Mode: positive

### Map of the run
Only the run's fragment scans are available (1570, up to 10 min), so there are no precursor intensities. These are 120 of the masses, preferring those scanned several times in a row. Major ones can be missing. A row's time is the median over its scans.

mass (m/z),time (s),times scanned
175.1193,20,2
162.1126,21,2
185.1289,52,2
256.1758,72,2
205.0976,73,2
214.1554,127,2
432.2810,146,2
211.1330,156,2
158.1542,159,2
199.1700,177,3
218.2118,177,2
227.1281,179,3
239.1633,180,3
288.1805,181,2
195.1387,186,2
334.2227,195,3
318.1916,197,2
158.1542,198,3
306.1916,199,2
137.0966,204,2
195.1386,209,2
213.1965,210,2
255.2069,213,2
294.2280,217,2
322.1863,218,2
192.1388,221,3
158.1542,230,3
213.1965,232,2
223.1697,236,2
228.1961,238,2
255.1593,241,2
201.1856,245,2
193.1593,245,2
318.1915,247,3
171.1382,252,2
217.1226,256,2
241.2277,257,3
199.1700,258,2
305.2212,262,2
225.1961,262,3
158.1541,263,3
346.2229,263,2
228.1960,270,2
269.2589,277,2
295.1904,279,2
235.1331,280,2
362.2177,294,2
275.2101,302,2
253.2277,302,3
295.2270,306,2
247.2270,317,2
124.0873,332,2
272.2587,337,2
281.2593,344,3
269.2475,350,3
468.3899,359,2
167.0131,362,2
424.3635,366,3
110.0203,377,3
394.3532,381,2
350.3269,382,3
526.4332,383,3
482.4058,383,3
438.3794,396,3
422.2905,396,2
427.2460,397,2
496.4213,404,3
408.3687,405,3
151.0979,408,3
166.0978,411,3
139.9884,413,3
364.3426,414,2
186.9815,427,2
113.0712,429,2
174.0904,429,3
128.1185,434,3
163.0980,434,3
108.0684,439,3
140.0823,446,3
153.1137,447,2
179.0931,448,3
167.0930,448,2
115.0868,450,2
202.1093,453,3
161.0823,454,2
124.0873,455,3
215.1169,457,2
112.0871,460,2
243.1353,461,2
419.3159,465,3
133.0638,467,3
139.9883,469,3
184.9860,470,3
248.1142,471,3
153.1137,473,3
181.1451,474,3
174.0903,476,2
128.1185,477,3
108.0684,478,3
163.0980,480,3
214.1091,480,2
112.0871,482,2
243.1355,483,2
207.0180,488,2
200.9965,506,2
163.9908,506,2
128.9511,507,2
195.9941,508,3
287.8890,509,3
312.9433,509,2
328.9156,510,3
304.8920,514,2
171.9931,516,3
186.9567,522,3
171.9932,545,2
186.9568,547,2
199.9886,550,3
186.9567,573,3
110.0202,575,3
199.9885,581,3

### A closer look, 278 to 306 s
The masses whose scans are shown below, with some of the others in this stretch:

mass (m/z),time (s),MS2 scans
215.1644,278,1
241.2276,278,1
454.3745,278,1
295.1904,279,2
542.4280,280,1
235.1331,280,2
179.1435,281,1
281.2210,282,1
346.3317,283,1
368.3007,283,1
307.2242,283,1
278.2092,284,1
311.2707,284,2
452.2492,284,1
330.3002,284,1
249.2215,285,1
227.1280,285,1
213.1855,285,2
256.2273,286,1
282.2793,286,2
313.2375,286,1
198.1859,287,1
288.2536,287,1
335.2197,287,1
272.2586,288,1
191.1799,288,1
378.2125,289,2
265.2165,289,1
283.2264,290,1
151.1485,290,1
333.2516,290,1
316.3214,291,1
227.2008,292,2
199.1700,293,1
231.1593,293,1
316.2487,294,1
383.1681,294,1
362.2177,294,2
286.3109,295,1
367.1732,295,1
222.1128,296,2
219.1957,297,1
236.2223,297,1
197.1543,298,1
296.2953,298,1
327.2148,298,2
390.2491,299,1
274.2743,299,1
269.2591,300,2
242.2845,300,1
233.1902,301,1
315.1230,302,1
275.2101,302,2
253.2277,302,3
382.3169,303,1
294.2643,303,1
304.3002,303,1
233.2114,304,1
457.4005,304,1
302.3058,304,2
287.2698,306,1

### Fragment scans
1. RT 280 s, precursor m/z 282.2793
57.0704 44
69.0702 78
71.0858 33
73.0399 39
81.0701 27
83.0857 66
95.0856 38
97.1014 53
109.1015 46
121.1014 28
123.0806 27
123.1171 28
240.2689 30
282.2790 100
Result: Composition C18H36NO+; not identified further. Estimated probability 1.00.
Peaks: m/z 57.0704 C4H9+ | m/z 69.0702 C5H9+ | m/z 71.0858 C5H11+ | m/z 81.0701 C6H9+ | m/z 83.0857 C6H11+ | m/z 95.0856 C7H11+ | m/z 97.1014 C7H13+ | m/z 109.1015 C8H13+ | m/z 121.1014 C9H13+ | m/z 123.0806 C8H11O+ | m/z 123.1171 C9H15+ | m/z 240.2689 C16H34N+ (loss of C2H2O) | m/z 282.2790 C18H36NO+ precursor

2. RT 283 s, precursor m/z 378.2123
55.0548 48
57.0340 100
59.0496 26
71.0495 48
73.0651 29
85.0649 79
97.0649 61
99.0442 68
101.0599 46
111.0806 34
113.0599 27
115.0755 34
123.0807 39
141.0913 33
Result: Composition C17H32NO8+; not identified further. Estimated probability 0.91.
Ranked candidates for C17H28O8 [M+NH4]+: C(OCC(COCC1CO1)(COCC1CO1)COCC1CO1)C1CO1, p=0.23 | not listed, p=0.77
Peaks: m/z 55.0548 C4H7+ | m/z 57.0340 C3H5O+ | m/z 59.0496 C3H7O+ | m/z 71.0495 C4H7O+ | m/z 73.0651 C4H9O+ | m/z 85.0649 C5H9O+ | m/z 97.0649 C6H9O+ | m/z 99.0442 C5H7O2+ | m/z 101.0599 C5H9O2+ | m/z 111.0806 C7H11O+ | m/z 113.0599 C6H9O2+ | m/z 115.0755 C6H11O2+ | m/z 123.0807 C8H11O+ | m/z 141.0913 C8H13O2+

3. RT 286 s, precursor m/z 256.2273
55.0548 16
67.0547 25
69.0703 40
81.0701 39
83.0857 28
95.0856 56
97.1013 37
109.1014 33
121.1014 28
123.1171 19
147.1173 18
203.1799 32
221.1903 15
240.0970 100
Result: C15H30NO2+; most likely C15H26O2 as [M+NH4]+. No structure assigned. Estimated probability 0.88.
Peaks: m/z 55.0548 C4H7+ | m/z 67.0547 C5H7+ | m/z 69.0703 C5H9+ | m/z 81.0701 C6H9+ | m/z 83.0857 C6H11+ | m/z 95.0856 C7H11+ | m/z 97.1013 C7H13+ | m/z 109.1014 C8H13+ | m/z 121.1014 C9H13+ | m/z 123.1171 C9H15+ | m/z 203.1799 C15H23+ (loss of 2 H2O + NH3) | m/z 221.1903 C15H25O+ (loss of H2O + NH3)

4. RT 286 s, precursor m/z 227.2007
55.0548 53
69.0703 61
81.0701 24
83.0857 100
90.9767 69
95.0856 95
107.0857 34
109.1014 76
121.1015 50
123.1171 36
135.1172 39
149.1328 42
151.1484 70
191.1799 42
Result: Composition C14H27O2+; not identified further. Estimated probability 1.00.
Peaks: m/z 55.0548 C4H7+ | m/z 69.0703 C5H9+ | m/z 81.0701 C6H9+ | m/z 83.0857 C6H11+ | m/z 95.0856 C7H11+ | m/z 107.0857 C8H11+ | m/z 109.1014 C8H13+ | m/z 121.1015 C9H13+ | m/z 123.1171 C9H15+ | m/z 149.1328 C11H17+ | m/z 151.1484 C11H19+ (loss of C3H8O2) | m/z 191.1799 C14H23+ (loss of 2 H2O)

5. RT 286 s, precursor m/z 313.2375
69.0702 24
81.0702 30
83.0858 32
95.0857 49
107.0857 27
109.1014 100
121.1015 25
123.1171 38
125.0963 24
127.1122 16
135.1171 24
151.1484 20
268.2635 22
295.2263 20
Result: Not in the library, but it fragments like FA 16:1 offset by +58.0055 = +C2H2O2. (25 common, 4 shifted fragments) That gives C18H32O4 ([M+H]+). Treat the relationship as a lead only.
Peaks: m/z 69.0702 C5H9+ | m/z 81.0702 C6H9+ | m/z 83.0858 C6H11+ | m/z 95.0857 C7H11+ | m/z 107.0857 C8H11+ | m/z 109.1014 C8H13+ | m/z 121.1015 C9H13+ | m/z 123.1171 C9H15+ | m/z 125.0963 C8H13O+ | m/z 127.1122 C8H15O+ | m/z 135.1171 C10H15+ | m/z 151.1484 C11H19+

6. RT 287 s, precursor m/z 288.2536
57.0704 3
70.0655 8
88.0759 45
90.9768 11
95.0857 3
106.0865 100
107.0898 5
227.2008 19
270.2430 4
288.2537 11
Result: Level 2: Lauryl diethanolamide | C16H33NO3 | [M+H]+ | CCCCCCCCCCCC(=O)N(CCO)CCO Branching and double-bond position are not determined by this spectrum.
Peaks: m/z 57.0704 C4H9+ | m/z 70.0655 C4H8N+ | m/z 88.0759 C4H10NO+ | m/z 95.0857 C7H11+ | m/z 106.0865 C4H12NO2+ | m/z 227.2008 C14H27O2+ (loss of C2H7NO) | m/z 270.2430 C16H32NO2+ (loss of H2O) | m/z 288.2537 C16H34NO3+ precursor

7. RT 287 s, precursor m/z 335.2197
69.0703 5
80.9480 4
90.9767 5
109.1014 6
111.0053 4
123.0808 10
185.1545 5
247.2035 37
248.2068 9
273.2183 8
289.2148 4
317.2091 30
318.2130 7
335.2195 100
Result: Elutes with scan 5, and together they fit one molecule, C18H32O4, as [M+H]+ there and [M+Na]+ here. The ion is then C18H32NaO4+.
Peaks: m/z 69.0703 C5H9+ | m/z 109.1014 C8H13+ | m/z 111.0053 C3H4NaO3+ | m/z 123.0808 C8H11O+ | m/z 185.1545 C11H21O2+ | m/z 247.2035 C15H28NaO+ (loss of C3H4O3) | m/z 289.2148 C17H30NaO2+ (loss of CH2O2) | m/z 317.2091 C18H30NaO3+ (loss of H2O) | m/z 335.2195 C18H32NaO4+ precursor

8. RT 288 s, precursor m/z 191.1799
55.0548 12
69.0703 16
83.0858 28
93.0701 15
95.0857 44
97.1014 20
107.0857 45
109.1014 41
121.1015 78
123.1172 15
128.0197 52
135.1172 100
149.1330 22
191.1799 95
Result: Composition C14H23+; not identified further. Estimated probability 1.00.
Peaks: m/z 55.0548 C4H7+ | m/z 69.0703 C5H9+ | m/z 83.0858 C6H11+ | m/z 93.0701 C7H9+ (loss of C7H14) | m/z 95.0857 C7H11+ (loss of C7H12) | m/z 97.1014 C7H13+ (loss of C7H10) | m/z 107.0857 C8H11+ (loss of C6H12) | m/z 109.1014 C8H13+ (loss of C6H10) | m/z 121.1015 C9H13+ (loss of C5H10) | m/z 123.1172 C9H15+ (loss of C5H8) | m/z 135.1172 C10H15+ (loss of C4H8) | m/z 149.1330 C11H17+ (loss of C3H6) | m/z 191.1799 C14H23+ precursor

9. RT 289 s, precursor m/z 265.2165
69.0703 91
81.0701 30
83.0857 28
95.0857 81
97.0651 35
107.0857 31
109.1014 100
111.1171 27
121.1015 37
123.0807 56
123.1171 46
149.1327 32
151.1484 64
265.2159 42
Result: Composition C17H29O2+; not identified further. Estimated probability 1.00.
Peaks: m/z 69.0703 C5H9+ | m/z 81.0701 C6H9+ | m/z 83.0857 C6H11+ | m/z 95.0857 C7H11+ | m/z 97.0651 C6H9O+ | m/z 107.0857 C8H11+ | m/z 109.1014 C8H13+ | m/z 111.1171 C8H15+ | m/z 121.1015 C9H13+ | m/z 123.0807 C8H11O+ | m/z 123.1171 C9H15+ | m/z 149.1327 C11H17+ | m/z 151.1484 C11H19+ | m/z 265.2159 C17H29O2+ precursor

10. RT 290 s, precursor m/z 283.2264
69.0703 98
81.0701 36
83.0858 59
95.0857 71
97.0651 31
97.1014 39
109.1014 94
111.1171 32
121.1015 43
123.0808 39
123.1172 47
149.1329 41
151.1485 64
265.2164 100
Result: C17H31O3+; most likely C17H30O3 as [M+H]+. No structure assigned. Estimated probability 0.89.
Peaks: m/z 69.0703 C5H9+ | m/z 81.0701 C6H9+ | m/z 83.0858 C6H11+ | m/z 95.0857 C7H11+ | m/z 97.0651 C6H9O+ | m/z 97.1014 C7H13+ | m/z 109.1014 C8H13+ | m/z 111.1171 C8H15+ | m/z 121.1015 C9H13+ | m/z 123.0808 C8H11O+ | m/z 123.1172 C9H15+ | m/z 149.1329 C11H17+ | m/z 151.1485 C11H19+ | m/z 265.2164 C17H29O2+ (loss of H2O)

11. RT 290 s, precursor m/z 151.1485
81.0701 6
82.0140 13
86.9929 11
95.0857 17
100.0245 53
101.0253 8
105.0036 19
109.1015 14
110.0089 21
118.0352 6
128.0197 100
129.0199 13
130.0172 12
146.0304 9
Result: Ion formula probably C11H19+. Some main peaks are unassigned, so the spectrum may be mixed.

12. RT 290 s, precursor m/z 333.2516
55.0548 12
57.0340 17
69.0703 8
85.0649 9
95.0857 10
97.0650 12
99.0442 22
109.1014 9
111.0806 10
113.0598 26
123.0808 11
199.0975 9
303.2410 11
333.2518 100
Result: Composition C18H34N2NaO2+; not identified further. Another ion of the same compound would help confirm this. Estimated probability 0.94.
Peaks: m/z 55.0548 C4H7+ | m/z 57.0340 C3H5O+ | m/z 69.0703 C5H9+ | m/z 85.0649 C5H9O+ | m/z 95.0857 C7H11+ | m/z 97.0650 C6H9O+ | m/z 99.0442 C5H7O2+ | m/z 109.1014 C8H13+ | m/z 111.0806 C7H11O+ | m/z 113.0598 C6H9O2+ | m/z 123.0808 C8H11O+ | m/z 303.2410 C17H32N2NaO+ (loss of CH2O) | m/z 333.2518 C18H34N2NaO2+ precursor

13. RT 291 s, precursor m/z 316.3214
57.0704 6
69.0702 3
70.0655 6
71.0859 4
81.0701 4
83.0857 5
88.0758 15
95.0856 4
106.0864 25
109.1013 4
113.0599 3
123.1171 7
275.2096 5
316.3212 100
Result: Composition C19H42NO2+; not identified further. Estimated probability 1.00.
Peaks: m/z 57.0704 C4H9+ | m/z 69.0702 C5H9+ | m/z 71.0859 C5H11+ | m/z 81.0701 C6H9+ | m/z 83.0857 C6H11+ | m/z 95.0856 C7H11+ | m/z 109.1013 C8H13+ | m/z 123.1171 C9H15+ | m/z 316.3212 C19H42NO2+ precursor

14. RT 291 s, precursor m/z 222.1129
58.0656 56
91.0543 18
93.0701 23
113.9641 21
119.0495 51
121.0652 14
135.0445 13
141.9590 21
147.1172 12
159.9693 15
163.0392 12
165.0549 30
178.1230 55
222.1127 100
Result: Composition C12H16NO3+; not identified further. Estimated probability 1.00.
Peaks: m/z 58.0656 C3H8N+ | m/z 91.0543 C7H7+ | m/z 93.0701 C7H9+ | m/z 119.0495 C8H7O+ | m/z 121.0652 C8H9O+ | m/z 135.0445 C8H7O2+ (loss of C4H9NO) | m/z 147.1172 C11H15+ (loss of CHNO3) | m/z 163.0392 C9H7O3+ (loss of C3H9N) | m/z 165.0549 C9H9O3+ (loss of C3H7N) | m/z 178.1230 C11H16NO+ (loss of CO2) | m/z 222.1127 C12H16NO3+ precursor

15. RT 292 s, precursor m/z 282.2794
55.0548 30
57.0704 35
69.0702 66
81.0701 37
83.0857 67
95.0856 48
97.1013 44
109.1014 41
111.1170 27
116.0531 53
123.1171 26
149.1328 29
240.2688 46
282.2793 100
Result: C18H36NO+; most likely C18H35NO as [M+H]+. No structure assigned. Estimated probability 0.72.
Peaks: m/z 55.0548 C4H7+ | m/z 57.0704 C4H9+ | m/z 69.0702 C5H9+ | m/z 81.0701 C6H9+ | m/z 83.0857 C6H11+ | m/z 95.0856 C7H11+ | m/z 97.1013 C7H13+ | m/z 109.1014 C8H13+ | m/z 111.1170 C8H15+ | m/z 123.1171 C9H15+ | m/z 149.1328 C11H17+ | m/z 240.2688 C16H34N+ (loss of C2H2O) | m/z 282.2793 C18H36NO+ precursor

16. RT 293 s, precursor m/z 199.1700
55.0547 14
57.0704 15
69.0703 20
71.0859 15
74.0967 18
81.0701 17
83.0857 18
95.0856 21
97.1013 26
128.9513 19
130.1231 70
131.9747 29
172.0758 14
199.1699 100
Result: Ion formula probably C12H23O2+. Estimated probability 0.83.
Peaks: m/z 55.0547 C4H7+ | m/z 57.0704 C4H9+ | m/z 69.0703 C5H9+ | m/z 71.0859 C5H11+ | m/z 81.0701 C6H9+ | m/z 83.0857 C6H11+ | m/z 95.0856 C7H11+ | m/z 97.1013 C7H13+ | m/z 199.1699 C12H23O2+ precursor

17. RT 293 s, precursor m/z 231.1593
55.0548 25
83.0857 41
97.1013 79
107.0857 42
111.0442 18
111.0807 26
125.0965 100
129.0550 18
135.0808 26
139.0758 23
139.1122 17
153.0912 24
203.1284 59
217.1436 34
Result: C12H23O4+; most likely C12H22O4 as [M+H]+. No structure assigned. Estimated probability 0.96. Class: Fatty Acyls.
Peaks: m/z 55.0548 C4H7+ | m/z 83.0857 C6H11+ | m/z 97.1013 C7H13+ | m/z 107.0857 C8H11+ | m/z 111.0442 C6H7O2+ | m/z 111.0807 C7H11O+ | m/z 125.0965 C8H13O+ | m/z 129.0550 C6H9O3+ | m/z 135.0808 C9H11O+ | m/z 139.1122 C9H15O+ (loss of C3H8O3) | m/z 153.0912 C9H13O2+ | m/z 203.1284 C10H19O4+ (loss of C2H4) | m/z 217.1436 C11H21O4+ (loss of CH2)

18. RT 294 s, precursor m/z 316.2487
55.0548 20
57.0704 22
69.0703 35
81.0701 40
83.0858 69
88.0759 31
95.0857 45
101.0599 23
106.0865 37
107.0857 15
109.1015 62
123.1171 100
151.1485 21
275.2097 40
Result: Composition C17H34NO4+; not identified further. Estimated probability 1.00.
Peaks: m/z 55.0548 C4H7+ | m/z 57.0704 C4H9+ | m/z 69.0703 C5H9+ | m/z 81.0701 C6H9+ | m/z 83.0858 C6H11+ | m/z 95.0857 C7H11+ | m/z 101.0599 C5H9O2+ | m/z 107.0857 C8H11+ | m/z 109.1015 C8H13+ | m/z 123.1171 C9H15+ | m/z 151.1485 C11H19+

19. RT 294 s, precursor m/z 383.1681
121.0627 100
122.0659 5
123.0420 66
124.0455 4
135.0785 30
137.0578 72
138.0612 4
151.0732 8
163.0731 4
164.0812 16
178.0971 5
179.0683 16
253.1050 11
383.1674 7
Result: Ion formula probably C17H28NaO8+. Another ion of the same compound would help confirm this. Estimated probability 0.89.
Peaks: m/z 121.0627 C6H10NaO+ | m/z 123.0420 C5H8NaO2+ | m/z 135.0785 C7H12NaO+ | m/z 137.0578 C6H10NaO2+ | m/z 151.0732 C7H12NaO2+ | m/z 163.0731 C8H12NaO2+ | m/z 179.0683 C8H12NaO3+ | m/z 253.1050 C11H18NaO5+ | m/z 383.1674 C17H28NaO8+ precursor

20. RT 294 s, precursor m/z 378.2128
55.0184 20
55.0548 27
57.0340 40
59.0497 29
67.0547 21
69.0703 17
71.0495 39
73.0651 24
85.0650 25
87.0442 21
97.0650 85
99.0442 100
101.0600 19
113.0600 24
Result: Composition C17H32NO8+; not identified further. Estimated probability 0.91.
Ranked candidates for C17H28O8 [M+NH4]+: C(OCC(COCC1CO1)(COCC1CO1)COCC1CO1)C1CO1, p=0.23 | not listed, p=0.77
Peaks: m/z 55.0184 C3H3O+ | m/z 55.0548 C4H7+ | m/z 57.0340 C3H5O+ | m/z 59.0497 C3H7O+ | m/z 67.0547 C5H7+ | m/z 69.0703 C5H9+ | m/z 71.0495 C4H7O+ | m/z 73.0651 C4H9O+ | m/z 85.0650 C5H9O+ | m/z 87.0442 C4H7O2+ | m/z 97.0650 C6H9O+ | m/z 99.0442 C5H7O2+ | m/z 101.0600 C5H9O2+ | m/z 113.0600 C6H9O2+

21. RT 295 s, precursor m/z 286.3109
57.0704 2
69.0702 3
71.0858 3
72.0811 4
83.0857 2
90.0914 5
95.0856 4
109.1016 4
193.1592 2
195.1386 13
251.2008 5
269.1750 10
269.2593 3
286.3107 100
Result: Small ions: 90.0914 C4H12NO+, 83.0857 C6H11+, 72.0811 C4H10N+, 71.0858 C5H11+, 69.0702 C5H9+, 57.0704 C4H9+.

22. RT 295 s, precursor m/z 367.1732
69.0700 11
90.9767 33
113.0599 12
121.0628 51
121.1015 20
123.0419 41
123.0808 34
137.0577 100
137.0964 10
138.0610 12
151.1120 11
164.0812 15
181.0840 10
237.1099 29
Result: Ion formula probably C17H28NaO7+. Estimated probability 0.59.
Peaks: m/z 69.0700 C5H9+ | m/z 113.0599 C6H9O2+ | m/z 121.0628 C6H10NaO+ | m/z 121.1015 C9H13+ | m/z 123.0419 C5H8NaO2+ | m/z 123.0808 C8H11O+ | m/z 137.0577 C6H10NaO2+ | m/z 137.0964 C9H13O+ | m/z 151.1120 C10H15O+ | m/z 181.0840 C8H14NaO3+ | m/z 237.1099 C11H18NaO4+

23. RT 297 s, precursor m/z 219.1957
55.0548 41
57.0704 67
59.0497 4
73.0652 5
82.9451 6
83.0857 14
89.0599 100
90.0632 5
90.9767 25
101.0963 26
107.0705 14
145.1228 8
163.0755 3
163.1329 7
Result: Composition C12H27O3+; not identified further. Estimated probability 1.00. Class: Organooxygen compounds.
Peaks: m/z 55.0548 C4H7+ | m/z 57.0704 C4H9+ | m/z 59.0497 C3H7O+ | m/z 73.0652 C4H9O+ | m/z 83.0857 C6H11+ | m/z 101.0963 C6H13O+ | m/z 107.0705 C4H11O3+ | m/z 145.1228 C8H17O2+ (loss of C4H10O) | m/z 163.1329 C8H19O3+ (loss of C4H8)

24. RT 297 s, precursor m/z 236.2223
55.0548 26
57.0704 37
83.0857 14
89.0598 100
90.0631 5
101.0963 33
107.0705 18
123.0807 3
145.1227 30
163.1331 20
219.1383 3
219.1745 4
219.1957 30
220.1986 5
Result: [M+NH4]+ of C12H26O3, probably 1-[2-(2-butoxyethoxy)ethoxy]butane, CCCCOCCOCCOCCCC. Estimated probability 0.75. Class: Organooxygen compounds.
Ranked candidates for C12H26O3 [M+NH4]+: 1-[2-(2-butoxyethoxy)ethoxy]butane, CCCCOCCOCCOCCCC, p=0.75 | not listed, p=0.25
Peaks: m/z 55.0548 C4H7+ | m/z 57.0704 C4H9+ (piece *CCCC) | m/z 83.0857 C6H11+ | m/z 101.0963 C6H13O+ (piece *CCOCCCC) | m/z 107.0705 C4H11O3+ | m/z 163.1331 C8H19O3+ (piece *OCCOCCOCCCC) | m/z 219.1957 C12H27O3+ (loss of NH3)

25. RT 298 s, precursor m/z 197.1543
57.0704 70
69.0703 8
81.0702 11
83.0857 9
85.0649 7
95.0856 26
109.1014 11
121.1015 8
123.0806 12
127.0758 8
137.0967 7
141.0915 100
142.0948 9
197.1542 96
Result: C12H21O2+; most likely C12H20O2 as [M+H]+. No structure assigned. Estimated probability 0.94.
Peaks: m/z 57.0704 C4H9+ | m/z 69.0703 C5H9+ | m/z 81.0702 C6H9+ | m/z 83.0857 C6H11+ | m/z 85.0649 C5H9O+ | m/z 95.0856 C7H11+ | m/z 109.1014 C8H13+ (loss of C4H8O2) | m/z 121.1015 C9H13+ (loss of C3H8O2) | m/z 123.0806 C8H11O+ (loss of C4H10O) | m/z 127.0758 C7H11O2+ (loss of C5H10) | m/z 137.0967 C9H13O+ (loss of C3H8O) | m/z 141.0915 C8H13O2+ (loss of C4H8) | m/z 197.1542 C12H21O2+ precursor

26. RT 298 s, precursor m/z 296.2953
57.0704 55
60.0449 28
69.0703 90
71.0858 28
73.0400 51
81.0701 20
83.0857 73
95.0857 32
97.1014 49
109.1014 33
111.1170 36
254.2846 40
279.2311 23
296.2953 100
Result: Composition C19H38NO+; not identified further. Estimated probability 0.99.
Peaks: m/z 57.0704 C4H9+ | m/z 60.0449 C2H6NO+ | m/z 69.0703 C5H9+ | m/z 71.0858 C5H11+ | m/z 81.0701 C6H9+ | m/z 83.0857 C6H11+ | m/z 95.0857 C7H11+ | m/z 97.1014 C7H13+ | m/z 109.1014 C8H13+ | m/z 111.1170 C8H15+ | m/z 254.2846 C17H36N+ (loss of C2H2O) | m/z 296.2953 C19H38NO+ precursor

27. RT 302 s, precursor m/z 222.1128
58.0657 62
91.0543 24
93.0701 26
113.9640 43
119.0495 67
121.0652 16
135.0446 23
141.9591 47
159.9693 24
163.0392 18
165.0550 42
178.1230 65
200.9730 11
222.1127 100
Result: Composition C12H16NO3+; not identified further. Estimated probability 1.00.
Peaks: m/z 58.0657 C3H8N+ | m/z 91.0543 C7H7+ | m/z 93.0701 C7H9+ | m/z 119.0495 C8H7O+ | m/z 121.0652 C8H9O+ | m/z 135.0446 C8H7O2+ (loss of C4H9NO) | m/z 163.0392 C9H7O3+ (loss of C3H9N) | m/z 165.0550 C9H9O3+ (loss of C3H7N) | m/z 178.1230 C11H16NO+ (loss of CO2) | m/z 222.1127 C12H16NO3+ precursor

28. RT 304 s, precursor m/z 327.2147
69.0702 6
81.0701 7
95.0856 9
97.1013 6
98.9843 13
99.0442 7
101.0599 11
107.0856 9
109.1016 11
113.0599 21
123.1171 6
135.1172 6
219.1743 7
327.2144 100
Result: Ion formula probably C16H32NaO5+. Another ion of the same compound would help confirm this. Estimated probability 0.65.
Peaks: m/z 69.0702 C5H9+ | m/z 81.0701 C6H9+ | m/z 95.0856 C7H11+ | m/z 97.1013 C7H13+ | m/z 99.0442 C5H7O2+ | m/z 101.0599 C5H9O2+ | m/z 107.0856 C8H11+ | m/z 109.1016 C8H13+ | m/z 113.0599 C6H9O2+ | m/z 123.1171 C9H15+ | m/z 135.1172 C10H15+ | m/z 219.1743 C15H23O+ | m/z 327.2144 C16H32NaO5+ precursor

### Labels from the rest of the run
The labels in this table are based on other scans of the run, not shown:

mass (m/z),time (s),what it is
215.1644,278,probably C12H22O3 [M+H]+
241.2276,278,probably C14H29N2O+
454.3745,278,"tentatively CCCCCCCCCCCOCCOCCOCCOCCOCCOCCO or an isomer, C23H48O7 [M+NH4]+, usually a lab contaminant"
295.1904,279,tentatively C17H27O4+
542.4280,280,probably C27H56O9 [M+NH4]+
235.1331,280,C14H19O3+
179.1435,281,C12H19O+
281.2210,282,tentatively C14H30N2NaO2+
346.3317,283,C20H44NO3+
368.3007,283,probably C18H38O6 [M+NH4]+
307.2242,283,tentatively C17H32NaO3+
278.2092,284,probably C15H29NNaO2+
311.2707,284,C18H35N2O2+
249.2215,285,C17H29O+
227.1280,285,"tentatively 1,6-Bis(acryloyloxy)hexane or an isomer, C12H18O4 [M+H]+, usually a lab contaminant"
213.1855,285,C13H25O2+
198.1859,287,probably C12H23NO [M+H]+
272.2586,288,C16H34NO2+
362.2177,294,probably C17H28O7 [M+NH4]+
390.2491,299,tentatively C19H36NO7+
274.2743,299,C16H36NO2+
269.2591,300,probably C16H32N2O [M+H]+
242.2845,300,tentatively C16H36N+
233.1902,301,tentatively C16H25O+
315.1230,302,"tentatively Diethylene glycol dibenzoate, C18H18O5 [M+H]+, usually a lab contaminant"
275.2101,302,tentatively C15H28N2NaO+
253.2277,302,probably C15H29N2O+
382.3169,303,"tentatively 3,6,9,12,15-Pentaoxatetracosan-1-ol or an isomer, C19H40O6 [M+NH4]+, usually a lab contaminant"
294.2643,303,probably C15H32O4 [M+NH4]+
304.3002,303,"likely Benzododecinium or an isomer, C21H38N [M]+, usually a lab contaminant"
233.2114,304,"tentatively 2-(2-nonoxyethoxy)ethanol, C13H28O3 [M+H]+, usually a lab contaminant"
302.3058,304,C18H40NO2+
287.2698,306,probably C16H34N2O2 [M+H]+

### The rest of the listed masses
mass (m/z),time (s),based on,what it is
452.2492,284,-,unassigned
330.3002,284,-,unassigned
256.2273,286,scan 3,probably C15H26O2 [M+NH4]+
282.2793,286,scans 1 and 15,probably C18H35NO [M+H]+
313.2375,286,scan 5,probably C18H32O4 [M+H]+
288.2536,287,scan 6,"putatively Lauryl diethanolamide or an isomer, C16H33NO3 [M+H]+, usually a lab contaminant"
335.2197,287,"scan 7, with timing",probably [M+Na]+ of the molecule that gives 313.2375 (C18H32O4)
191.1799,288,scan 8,C14H23+
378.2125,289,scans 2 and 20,C17H32NO8+
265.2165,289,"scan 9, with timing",probably [M+H-H2O]+ of the molecule that gives 283.2264 (C17H30O3)
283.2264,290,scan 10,probably C17H30O3 [M+H]+
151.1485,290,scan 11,tentatively C11H19+ (the spectrum may be mixed)
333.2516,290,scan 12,probably C18H34N2NaO2+
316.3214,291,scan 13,C19H42NO2+
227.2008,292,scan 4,C14H27O2+
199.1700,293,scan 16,tentatively C12H23O2+
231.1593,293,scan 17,probably C12H22O4 [M+H]+
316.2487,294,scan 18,C17H34NO4+
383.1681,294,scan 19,tentatively C17H28NaO8+
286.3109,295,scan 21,unassigned
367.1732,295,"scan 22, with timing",probably [M+Na]+ of the molecule that gives 362.2177 (C17H28O7)
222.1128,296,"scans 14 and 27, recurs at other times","C12H16NO3+ (perhaps background, or a peak's tail)"
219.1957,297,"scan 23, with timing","probably [M+H]+ of the molecule that gives 236.2223 (likely 1-[2-(2-butoxyethoxy)ethoxy]butane), usually a lab contaminant"
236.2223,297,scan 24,"likely 1-[2-(2-butoxyethoxy)ethoxy]butane, C12H26O3 [M+NH4]+, usually a lab contaminant"
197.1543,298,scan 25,probably C12H20O2 [M+H]+
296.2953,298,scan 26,C19H38NO+
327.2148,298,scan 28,tentatively C16H32NaO5+
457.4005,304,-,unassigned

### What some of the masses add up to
- At 286 s, 2 masses probably come from one molecule, C18H32O4: 313.2375 [M+H]+ and 335.2197 [M+Na]+.
- At 290 s, 2 masses probably come from one molecule, C17H30O3: 283.2264 [M+H]+ and 265.2165 [M+H-H2O]+.
- At 294 s, 2 masses probably come from one molecule, C17H28O7: 362.2177 [M+NH4]+ and 367.1732 [M+Na]+.
- At 297 s, 2 masses probably come from one molecule, likely 1-[2-(2-butoxyethoxy)ethoxy]butane (C12H26O3), usually a lab contaminant: 236.2223 [M+NH4]+ and 219.1957 [M+H]+.